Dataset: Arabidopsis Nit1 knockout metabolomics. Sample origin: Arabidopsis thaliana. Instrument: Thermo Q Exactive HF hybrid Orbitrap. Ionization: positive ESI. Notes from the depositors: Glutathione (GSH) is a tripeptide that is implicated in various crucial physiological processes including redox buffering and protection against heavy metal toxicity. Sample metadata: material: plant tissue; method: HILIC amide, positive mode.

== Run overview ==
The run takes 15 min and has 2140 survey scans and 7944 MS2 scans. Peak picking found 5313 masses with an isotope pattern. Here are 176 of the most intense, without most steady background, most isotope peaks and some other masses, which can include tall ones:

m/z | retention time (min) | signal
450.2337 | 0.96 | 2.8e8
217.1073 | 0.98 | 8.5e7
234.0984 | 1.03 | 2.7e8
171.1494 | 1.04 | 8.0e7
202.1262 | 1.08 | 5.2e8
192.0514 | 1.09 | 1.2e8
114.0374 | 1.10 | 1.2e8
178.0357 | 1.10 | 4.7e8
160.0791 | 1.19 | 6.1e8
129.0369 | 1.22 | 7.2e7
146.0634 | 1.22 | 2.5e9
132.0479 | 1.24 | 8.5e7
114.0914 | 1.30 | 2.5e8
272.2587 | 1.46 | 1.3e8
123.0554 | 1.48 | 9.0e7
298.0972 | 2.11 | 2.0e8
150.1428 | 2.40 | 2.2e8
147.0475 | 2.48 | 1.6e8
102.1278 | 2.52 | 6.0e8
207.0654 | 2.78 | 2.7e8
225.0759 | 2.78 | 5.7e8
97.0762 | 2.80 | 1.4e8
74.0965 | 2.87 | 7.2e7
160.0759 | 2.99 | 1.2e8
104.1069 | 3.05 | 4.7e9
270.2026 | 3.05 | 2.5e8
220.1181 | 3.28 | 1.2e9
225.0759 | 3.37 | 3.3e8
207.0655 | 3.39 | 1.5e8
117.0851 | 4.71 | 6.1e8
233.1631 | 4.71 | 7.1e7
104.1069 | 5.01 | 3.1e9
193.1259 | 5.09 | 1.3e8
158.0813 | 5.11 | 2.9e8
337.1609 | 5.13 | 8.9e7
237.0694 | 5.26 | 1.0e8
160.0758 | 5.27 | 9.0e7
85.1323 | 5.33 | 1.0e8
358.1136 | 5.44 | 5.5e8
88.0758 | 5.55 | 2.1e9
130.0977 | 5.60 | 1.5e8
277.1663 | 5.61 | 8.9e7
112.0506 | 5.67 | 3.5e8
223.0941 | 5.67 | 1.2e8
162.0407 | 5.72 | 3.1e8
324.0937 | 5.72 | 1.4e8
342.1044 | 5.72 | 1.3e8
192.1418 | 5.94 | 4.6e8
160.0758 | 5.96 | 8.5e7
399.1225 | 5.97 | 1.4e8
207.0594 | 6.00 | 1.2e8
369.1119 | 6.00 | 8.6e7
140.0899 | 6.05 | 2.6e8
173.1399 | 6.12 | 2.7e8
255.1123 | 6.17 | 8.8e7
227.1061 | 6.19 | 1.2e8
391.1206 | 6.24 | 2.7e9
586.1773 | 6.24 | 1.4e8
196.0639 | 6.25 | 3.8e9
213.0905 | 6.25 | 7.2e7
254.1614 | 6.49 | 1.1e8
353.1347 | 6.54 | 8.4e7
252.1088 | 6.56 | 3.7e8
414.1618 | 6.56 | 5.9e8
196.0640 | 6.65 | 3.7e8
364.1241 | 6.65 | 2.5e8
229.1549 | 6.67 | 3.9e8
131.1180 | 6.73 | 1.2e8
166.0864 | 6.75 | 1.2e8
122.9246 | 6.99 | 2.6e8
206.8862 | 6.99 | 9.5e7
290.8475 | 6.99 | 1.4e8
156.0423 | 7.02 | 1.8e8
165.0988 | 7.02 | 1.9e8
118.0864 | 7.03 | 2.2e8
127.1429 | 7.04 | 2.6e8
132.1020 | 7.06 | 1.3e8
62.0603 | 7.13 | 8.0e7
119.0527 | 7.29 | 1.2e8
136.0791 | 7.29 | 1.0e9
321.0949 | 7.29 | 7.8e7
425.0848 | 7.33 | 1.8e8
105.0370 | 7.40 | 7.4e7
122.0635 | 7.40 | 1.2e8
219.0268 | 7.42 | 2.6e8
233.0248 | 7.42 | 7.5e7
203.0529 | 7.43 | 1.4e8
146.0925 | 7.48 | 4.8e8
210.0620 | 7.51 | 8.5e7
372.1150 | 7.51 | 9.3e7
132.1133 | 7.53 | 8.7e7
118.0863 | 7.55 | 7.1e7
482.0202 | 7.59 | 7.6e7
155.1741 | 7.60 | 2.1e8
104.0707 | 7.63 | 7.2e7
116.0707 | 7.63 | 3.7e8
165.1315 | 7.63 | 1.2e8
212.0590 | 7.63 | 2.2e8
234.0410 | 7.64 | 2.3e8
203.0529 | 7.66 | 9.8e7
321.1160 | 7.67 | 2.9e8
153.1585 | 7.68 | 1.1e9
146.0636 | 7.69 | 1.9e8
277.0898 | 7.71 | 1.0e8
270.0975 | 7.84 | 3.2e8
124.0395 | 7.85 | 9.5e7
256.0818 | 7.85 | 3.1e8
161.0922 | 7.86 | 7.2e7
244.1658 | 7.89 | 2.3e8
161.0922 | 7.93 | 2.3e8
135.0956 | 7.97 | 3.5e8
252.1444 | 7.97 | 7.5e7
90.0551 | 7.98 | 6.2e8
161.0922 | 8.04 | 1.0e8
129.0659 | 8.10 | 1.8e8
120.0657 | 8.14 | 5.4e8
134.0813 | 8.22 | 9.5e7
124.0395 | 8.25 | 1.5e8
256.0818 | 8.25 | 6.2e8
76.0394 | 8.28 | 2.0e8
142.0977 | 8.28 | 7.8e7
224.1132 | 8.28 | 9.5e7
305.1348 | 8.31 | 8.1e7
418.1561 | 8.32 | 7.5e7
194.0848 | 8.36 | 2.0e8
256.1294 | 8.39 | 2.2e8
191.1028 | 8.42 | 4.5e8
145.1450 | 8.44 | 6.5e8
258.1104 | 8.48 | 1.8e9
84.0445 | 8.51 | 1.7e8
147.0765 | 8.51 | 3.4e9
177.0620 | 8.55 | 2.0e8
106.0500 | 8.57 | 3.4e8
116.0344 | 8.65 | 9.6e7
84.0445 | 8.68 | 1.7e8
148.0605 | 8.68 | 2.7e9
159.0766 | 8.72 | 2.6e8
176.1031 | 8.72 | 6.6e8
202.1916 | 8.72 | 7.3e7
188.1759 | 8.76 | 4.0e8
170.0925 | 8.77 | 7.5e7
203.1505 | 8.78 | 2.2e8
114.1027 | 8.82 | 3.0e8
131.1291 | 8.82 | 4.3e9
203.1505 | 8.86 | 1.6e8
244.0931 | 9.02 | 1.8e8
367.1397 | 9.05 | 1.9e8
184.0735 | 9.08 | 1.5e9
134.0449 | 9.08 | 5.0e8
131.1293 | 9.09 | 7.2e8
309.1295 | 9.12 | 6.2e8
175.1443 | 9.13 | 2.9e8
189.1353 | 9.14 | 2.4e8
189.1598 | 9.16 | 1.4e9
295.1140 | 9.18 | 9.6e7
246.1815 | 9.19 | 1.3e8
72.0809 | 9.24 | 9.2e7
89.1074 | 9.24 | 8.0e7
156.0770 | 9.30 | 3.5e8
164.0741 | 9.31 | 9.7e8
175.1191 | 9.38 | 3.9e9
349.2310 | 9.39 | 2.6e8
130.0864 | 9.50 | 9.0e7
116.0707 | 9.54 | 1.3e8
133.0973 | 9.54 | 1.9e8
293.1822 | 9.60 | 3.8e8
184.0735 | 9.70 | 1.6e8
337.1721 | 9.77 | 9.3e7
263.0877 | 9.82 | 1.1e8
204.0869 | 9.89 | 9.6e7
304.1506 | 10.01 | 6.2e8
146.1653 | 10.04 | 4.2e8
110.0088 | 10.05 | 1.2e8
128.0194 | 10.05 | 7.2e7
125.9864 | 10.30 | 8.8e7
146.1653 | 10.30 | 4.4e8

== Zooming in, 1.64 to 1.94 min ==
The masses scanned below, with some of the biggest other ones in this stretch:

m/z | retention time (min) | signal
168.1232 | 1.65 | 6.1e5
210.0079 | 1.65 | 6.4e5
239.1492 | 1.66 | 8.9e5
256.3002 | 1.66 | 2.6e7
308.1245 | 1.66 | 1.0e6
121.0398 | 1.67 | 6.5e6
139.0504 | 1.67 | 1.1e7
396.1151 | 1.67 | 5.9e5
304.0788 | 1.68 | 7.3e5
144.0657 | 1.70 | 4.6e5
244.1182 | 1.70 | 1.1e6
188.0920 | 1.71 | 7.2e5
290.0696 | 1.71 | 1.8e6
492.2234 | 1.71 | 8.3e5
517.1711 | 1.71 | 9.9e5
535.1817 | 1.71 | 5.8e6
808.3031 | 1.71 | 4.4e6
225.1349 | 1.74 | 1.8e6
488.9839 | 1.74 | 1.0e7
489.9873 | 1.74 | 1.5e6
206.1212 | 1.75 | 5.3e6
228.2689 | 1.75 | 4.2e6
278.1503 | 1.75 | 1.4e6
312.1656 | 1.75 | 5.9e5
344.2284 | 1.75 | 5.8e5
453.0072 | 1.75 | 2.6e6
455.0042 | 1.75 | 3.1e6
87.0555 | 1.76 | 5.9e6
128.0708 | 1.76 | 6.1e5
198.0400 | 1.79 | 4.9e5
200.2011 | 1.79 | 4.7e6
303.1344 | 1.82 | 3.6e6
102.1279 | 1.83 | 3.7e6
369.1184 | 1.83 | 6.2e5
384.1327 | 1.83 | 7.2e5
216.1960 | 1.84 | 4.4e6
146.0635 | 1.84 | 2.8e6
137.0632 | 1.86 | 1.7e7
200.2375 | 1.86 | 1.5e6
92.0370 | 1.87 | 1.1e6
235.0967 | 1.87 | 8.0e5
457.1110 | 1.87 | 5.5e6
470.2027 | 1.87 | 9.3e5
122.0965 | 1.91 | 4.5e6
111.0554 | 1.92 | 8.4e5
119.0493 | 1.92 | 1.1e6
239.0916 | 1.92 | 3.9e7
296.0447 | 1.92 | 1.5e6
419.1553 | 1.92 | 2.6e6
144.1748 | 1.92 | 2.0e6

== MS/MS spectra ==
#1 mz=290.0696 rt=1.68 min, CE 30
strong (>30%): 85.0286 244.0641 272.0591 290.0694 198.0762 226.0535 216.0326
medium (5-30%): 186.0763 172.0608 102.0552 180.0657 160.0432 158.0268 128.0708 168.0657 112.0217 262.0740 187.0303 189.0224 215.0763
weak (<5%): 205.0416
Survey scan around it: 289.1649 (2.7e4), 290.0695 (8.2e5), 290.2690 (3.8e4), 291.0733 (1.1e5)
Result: Ion C11H16NO6S+, likely [M+H]+ of C11H15NO6S; structure open. Confidence 0.88. Class: Carboxylic acids and derivatives.
Peaks: 85.0286: C4H5O2+; 102.0552: C4H8NO2+; 112.0217: C5H6NS+; 128.0708: C6H10NO2+; 158.0268: C6H8NO2S+; 160.0432: C6H10NO2S+; 168.0657: C8H10NO3+; 172.0608: C7H10NO4+; 180.0657: C9H10NO3+; 186.0763: C8H12NO4+; 189.0224: C7H9O4S+; 198.0762: C9H12NO4+ loss of C2H4O2S; 216.0326: C8H10NO4S+ loss of C3H6O2; 226.0535: C10H12NO3S+ loss of CH2O2 + H2O; 244.0641: C10H14NO4S+ loss of CH2O2; 262.0740: C10H16NO5S+ loss of CO; 272.0591: C11H14NO5S+ loss of H2O; 290.0694: C11H16NO6S+ precursor

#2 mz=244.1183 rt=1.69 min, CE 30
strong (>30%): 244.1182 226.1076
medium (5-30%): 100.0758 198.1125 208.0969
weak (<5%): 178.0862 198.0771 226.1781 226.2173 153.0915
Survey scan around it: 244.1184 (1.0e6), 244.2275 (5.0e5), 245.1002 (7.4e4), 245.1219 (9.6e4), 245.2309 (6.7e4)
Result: Composition C11H18NO5+; not identified further. Confidence 1.00.
Peaks: 100.0758: C5H10NO+; 153.0915: C9H13O2+ loss of C2H5NO3; 178.0862: C10H12NO2+; 198.0771: C9H12NO4+ loss of C2H6O; 198.1125: C10H16NO3+ loss of CH2O2; 208.0969: C11H14NO3+ loss of 2 H2O; 226.1076: C11H16NO4+ loss of H2O; 244.1182: C11H18NO5+ precursor

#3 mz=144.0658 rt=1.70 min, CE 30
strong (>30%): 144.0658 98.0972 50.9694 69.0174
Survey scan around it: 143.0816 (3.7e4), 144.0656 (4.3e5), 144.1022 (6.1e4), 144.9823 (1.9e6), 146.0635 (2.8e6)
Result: Composition C6H10NO3+; not identified further. A better scan would help confirm this.

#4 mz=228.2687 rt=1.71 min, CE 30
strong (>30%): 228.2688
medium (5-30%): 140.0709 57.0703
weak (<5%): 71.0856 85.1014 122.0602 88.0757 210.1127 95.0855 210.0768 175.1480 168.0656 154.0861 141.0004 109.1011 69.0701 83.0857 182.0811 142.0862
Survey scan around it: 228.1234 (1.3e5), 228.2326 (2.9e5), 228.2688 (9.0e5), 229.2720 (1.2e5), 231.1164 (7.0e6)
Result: Composition C15H34N+; not identified further.

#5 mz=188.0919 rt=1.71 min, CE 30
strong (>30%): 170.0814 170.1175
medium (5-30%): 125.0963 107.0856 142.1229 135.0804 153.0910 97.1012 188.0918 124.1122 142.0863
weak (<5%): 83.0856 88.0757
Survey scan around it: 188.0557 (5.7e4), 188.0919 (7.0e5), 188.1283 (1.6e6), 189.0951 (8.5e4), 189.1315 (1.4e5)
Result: Tentatively 4-morpholin-4-yl-4-oxobutanoic acid, O=C(O)CCC(=O)N1CCOCC1 (C8H13NO4, [M+H]+). The spectrum may be mixed.

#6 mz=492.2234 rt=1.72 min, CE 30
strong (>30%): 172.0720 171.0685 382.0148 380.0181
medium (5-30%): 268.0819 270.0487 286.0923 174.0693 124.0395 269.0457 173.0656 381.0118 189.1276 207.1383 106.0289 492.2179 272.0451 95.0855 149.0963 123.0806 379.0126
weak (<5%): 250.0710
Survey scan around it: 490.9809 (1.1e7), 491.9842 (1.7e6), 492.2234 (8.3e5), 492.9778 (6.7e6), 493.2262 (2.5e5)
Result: Composition C25H34NO9+; not identified further. A better scan would help confirm this. The spectrum may be mixed.

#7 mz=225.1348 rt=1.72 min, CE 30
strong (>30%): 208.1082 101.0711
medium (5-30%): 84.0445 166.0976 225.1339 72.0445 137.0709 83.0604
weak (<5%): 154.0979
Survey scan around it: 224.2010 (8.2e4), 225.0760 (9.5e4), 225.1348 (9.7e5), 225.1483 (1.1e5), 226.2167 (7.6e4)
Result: Ion C10H17N4O2+, likely [M+H]+ of C10H16N4O2; structure open. Confidence 0.88.
Peaks: 72.0445: C3H6NO+; 83.0604: C4H7N2+; 84.0445: C4H6NO+; 101.0711: C4H9N2O+; 137.0709: C7H9N2O+ loss of C3H8N2O; 154.0979: C7H12N3O+ loss of C3H5NO; 166.0976: C8H12N3O+ loss of C2H5NO; 208.1082: C10H14N3O2+ loss of NH3; 225.1339: C10H17N4O2+ precursor

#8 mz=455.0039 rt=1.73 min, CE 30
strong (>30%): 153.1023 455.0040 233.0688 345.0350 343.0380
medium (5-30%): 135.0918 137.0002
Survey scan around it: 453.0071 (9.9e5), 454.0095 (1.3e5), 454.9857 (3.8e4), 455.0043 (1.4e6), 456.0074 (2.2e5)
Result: Fragments with one fitting formula: 153.1023 C8H13N2O+, 135.0918 C8H11N2+. Formula: undetermined. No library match.

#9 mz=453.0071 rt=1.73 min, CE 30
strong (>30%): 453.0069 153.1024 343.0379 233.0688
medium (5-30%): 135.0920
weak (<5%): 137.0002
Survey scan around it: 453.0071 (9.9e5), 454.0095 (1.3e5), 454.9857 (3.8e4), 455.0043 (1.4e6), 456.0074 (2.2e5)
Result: Fragments with one fitting formula: 153.1024 C8H13N2O+, 135.0920 C8H11N2+. Formula: undetermined. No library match.

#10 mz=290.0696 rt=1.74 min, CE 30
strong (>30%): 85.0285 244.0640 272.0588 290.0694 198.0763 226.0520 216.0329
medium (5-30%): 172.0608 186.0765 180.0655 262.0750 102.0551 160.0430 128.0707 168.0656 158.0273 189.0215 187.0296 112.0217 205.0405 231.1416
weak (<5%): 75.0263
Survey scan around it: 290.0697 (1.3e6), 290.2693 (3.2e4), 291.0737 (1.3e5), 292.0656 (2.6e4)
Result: Ion C11H16NO6S+, likely [M+H]+ of C11H15NO6S; structure open. Confidence 0.88. Class: Carboxylic acids and derivatives.
Peaks: 75.0263: C3H7S+; 85.0285: C4H5O2+; 102.0551: C4H8NO2+; 112.0217: C5H6NS+; 128.0707: C6H10NO2+; 158.0273: C6H8NO2S+; 160.0430: C6H10NO2S+; 168.0656: C8H10NO3+; 172.0608: C7H10NO4+; 180.0655: C9H10NO3+; 186.0765: C8H12NO4+; 189.0215: C7H9O4S+; 198.0763: C9H12NO4+ loss of C2H4O2S; 216.0329: C8H10NO4S+ loss of C3H6O2; 244.0640: C10H14NO4S+ loss of CH2O2; 262.0750: C10H16NO5S+ loss of CO; 272.0588: C11H14NO5S+ loss of H2O; 290.0694: C11H16NO6S+ precursor

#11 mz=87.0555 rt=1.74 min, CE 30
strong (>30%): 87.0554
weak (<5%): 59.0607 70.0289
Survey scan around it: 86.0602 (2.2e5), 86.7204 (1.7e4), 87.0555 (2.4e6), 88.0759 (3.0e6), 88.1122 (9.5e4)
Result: Ion C3H7N2O+, likely [M+H]+ of C3H6N2O; structure open. Confidence 0.99.
Peaks: 59.0607: C2H7N2+ loss of CO; 70.0289: C3H4NO+ loss of NH3; 87.0554: C3H7N2O+ precursor

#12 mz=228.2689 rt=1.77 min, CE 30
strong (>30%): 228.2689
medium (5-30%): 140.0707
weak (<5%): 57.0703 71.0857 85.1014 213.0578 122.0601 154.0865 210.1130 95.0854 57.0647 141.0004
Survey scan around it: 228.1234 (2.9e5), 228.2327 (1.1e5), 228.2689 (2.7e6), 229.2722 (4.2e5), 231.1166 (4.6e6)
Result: Composition C15H34N+; not identified further.

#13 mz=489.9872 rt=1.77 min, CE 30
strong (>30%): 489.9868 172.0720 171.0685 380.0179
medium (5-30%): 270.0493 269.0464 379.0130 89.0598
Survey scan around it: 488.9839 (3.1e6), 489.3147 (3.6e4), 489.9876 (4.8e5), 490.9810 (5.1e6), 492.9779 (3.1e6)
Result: Fragments with one fitting formula: 172.0720 C6H10N3O3+, 89.0598 C4H9O2+. Formula: undetermined. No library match.

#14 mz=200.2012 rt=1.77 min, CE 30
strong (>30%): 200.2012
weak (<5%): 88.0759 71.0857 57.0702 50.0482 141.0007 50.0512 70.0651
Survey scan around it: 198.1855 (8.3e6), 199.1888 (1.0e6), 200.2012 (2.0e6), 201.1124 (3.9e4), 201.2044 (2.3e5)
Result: Ion C12H26NO+, likely [M+H]+ of C12H25NO; structure open. Confidence 0.87.
Peaks: 57.0702: C4H9+; 70.0651: C4H8N+; 71.0857: C5H11+; 88.0759: C4H10NO+; 200.2012: C12H26NO+ precursor

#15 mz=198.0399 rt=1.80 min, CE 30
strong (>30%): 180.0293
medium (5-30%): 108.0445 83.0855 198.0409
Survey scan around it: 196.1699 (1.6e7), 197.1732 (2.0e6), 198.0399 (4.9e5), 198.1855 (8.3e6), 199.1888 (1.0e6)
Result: Ion C8H8NO5+, likely [M+H]+ of C8H7NO5; structure open. Confidence 0.85. The spectrum may be mixed.
Chance of each structure for C8H7NO5 [M+H]+: Ichiba acid, Cc1ncc(C(=O)O)c(C(=O)O)c1O (0.26); 3-methyl-1-oxidopyridin-1-ium-2,6-dicarboxylic acid, Cc1ccc(C(=O)O)[n+]([O-])c1C(=O)O (0.05); not listed (0.69)
Peaks: 108.0445: C6H6NO+ loss of C2H2O4; 180.0293: C8H6NO4+ loss of H2O; 198.0409: C8H8NO5+ precursor

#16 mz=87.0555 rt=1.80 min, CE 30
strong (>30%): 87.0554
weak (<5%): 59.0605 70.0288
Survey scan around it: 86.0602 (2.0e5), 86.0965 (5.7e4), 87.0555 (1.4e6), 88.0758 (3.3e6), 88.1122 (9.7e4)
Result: Ion C3H7N2O+, likely [M+H]+ of C3H6N2O; structure open. Confidence 0.99.
Peaks: 59.0605: C2H7N2+ loss of CO; 70.0288: C3H4NO+ loss of NH3; 87.0554: C3H7N2O+ precursor

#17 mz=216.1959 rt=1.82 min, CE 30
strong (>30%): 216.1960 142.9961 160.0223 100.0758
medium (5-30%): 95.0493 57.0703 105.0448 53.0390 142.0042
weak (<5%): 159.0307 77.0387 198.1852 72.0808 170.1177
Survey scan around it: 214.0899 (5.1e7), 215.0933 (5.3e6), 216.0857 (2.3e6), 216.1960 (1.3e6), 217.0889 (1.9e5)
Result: Ion formula probably C12H26NO2+. The spectrum may be mixed.

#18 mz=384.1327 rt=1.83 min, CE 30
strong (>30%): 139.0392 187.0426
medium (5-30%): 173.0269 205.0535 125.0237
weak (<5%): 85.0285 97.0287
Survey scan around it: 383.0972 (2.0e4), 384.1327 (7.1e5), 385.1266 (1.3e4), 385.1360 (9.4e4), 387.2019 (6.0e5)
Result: Ion C14H26NO9S+, likely [M+NH4]+ of C14H22O9S; structure open. Confidence 0.84.
Peaks: 85.0285: C4H5O2+; 97.0287: C5H5O2+; 125.0237: C6H5O3+; 139.0392: C7H7O3+; 173.0269: C7H9O3S+; 187.0426: C8H11O3S+; 205.0535: C8H13O4S+

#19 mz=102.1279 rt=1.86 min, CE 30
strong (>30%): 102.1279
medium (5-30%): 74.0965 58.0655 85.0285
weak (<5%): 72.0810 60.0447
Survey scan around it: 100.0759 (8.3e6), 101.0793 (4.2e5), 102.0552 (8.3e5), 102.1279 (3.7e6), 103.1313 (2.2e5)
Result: Ion C6H16N+, likely [M+H]+ of C6H15N; structure open. Confidence 0.78. Class: Organonitrogen compounds.
Chance of each structure for C6H15N [M+H]+: Triethylamine, CCN(CC)CC (0.24); hexylamine, CCCCCCN (0.10); methanidyl(pentan-2-yl)azanium, [CH2-][NH2+]C(C)CCC (0.05); not listed (0.61)
Peaks: 58.0655: C3H8N+ loss of C3H8; 72.0810: C4H10N+ loss of C2H6; 74.0965: C4H12N+ loss of C2H4; 102.1279: C6H16N+ precursor

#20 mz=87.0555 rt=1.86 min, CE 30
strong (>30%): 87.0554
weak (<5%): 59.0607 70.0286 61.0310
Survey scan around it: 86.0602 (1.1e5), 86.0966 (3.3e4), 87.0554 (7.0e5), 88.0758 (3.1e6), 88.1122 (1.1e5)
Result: Composition C3H7N2O+; not identified further. Confidence 1.00.
Chance of each structure for C3H6N2O [M+H]+: 2-Imidazolidinone, O=C1NCCN1 (0.12); 2-aminoprop-2-enamide, C=C(N)C(N)=O (0.10); N-(1-aminoethylidene)formamide, CC(N)=NC=O (0.08); 3-(methylamino)aziridin-2-one, CNC1NC1=O (0.05); 3-oxopropanimidamide, N=C(N)CC=O (0.04); not listed (0.61)
Peaks: 59.0607: C2H7N2+ loss of CO; 70.0286: C3H4NO+ loss of NH3; 87.0554: C3H7N2O+ precursor

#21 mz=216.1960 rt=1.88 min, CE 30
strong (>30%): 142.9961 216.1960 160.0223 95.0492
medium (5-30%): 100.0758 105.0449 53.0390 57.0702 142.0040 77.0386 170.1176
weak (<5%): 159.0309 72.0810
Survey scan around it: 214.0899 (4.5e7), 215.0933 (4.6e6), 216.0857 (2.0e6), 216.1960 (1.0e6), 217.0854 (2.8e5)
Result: Ion formula probably C12H26NO2+. Some main peaks are unassigned, so the spectrum may be mixed. The spectrum may be mixed.

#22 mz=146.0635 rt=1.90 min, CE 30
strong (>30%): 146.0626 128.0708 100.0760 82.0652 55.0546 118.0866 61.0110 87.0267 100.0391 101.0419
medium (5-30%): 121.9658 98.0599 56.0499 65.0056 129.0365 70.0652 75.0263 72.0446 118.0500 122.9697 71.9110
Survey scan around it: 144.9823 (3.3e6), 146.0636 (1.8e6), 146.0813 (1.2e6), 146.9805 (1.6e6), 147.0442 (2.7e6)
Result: Composition C6H12NOS+; not identified further. Confidence 0.99.
Peaks: 55.0546: C4H7+ loss of C2H5NOS; 56.0499: C3H6N+ loss of C3H6OS; 61.0110: C2H5S+ loss of C4H7NO; 65.0056: CH5OS+ loss of C5H7N; 70.0652: C4H8N+ loss of C2H4OS; 72.0446: C3H6NO+ loss of C3H6S; 75.0263: C3H7S+ loss of C3H5NO; 82.0652: C5H8N+ loss of CH4OS; 87.0267: C4H7S+ loss of C2H5NO; 98.0599: C5H8NO+ loss of CH4S; 100.0760: C5H10NO+ loss of CH2S; 101.0419: C5H9S+ loss of CH3NO; 129.0365: C6H9OS+ loss of NH3; 146.0626: C6H12NOS+ precursor

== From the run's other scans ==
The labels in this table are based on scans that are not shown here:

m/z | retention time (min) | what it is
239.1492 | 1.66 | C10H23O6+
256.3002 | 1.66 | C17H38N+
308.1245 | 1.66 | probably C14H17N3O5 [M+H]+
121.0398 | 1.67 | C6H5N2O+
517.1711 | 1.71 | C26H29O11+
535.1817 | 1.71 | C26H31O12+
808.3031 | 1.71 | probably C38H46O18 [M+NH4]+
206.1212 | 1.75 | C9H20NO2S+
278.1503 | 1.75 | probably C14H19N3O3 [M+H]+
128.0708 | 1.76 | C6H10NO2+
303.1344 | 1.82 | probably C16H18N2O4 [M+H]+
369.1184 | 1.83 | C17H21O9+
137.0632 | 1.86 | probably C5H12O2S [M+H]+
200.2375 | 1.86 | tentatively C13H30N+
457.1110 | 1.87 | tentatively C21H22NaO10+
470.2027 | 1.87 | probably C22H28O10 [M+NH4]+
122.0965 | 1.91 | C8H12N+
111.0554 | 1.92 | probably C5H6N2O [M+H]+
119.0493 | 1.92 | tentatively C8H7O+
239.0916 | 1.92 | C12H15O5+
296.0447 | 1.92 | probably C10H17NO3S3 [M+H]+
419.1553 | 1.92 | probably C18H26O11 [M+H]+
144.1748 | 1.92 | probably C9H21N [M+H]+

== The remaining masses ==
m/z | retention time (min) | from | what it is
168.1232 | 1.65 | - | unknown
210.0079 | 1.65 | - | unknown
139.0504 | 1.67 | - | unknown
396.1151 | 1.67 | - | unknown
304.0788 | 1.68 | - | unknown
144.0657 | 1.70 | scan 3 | probably C6H10NO3+
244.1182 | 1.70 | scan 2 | C11H18NO5+
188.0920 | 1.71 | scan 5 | tentatively 4-morpholin-4-yl-4-oxobutanoic acid, C8H13NO4 [M+H]+ (the spectrum may be mixed)
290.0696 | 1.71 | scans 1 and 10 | probably C11H15NO6S [M+H]+
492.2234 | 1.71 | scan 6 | probably C25H34NO9+ (the spectrum may be mixed)
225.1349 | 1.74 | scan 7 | probably C10H16N4O2 [M+H]+
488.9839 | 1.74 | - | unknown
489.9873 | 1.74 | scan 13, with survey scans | probably an isotope peak of 488.9839
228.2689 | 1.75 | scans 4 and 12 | probably C15H34N+
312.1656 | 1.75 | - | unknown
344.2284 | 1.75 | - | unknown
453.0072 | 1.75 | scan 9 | unknown
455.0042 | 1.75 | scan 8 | unknown
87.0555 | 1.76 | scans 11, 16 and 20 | probably C3H6N2O [M+H]+
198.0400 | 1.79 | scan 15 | probably C8H7NO5 [M+H]+ (the spectrum may be mixed)
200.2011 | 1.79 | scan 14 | probably C12H25NO [M+H]+
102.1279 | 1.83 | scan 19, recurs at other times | probably C6H15N [M+H]+ (perhaps background, or a peak's tail)
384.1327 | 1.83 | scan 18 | probably C14H22O9S [M+NH4]+
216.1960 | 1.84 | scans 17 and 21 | tentatively C12H26NO2+ (the spectrum may be mixed)
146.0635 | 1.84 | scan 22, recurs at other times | C6H12NOS+ (perhaps background, or a peak's tail)
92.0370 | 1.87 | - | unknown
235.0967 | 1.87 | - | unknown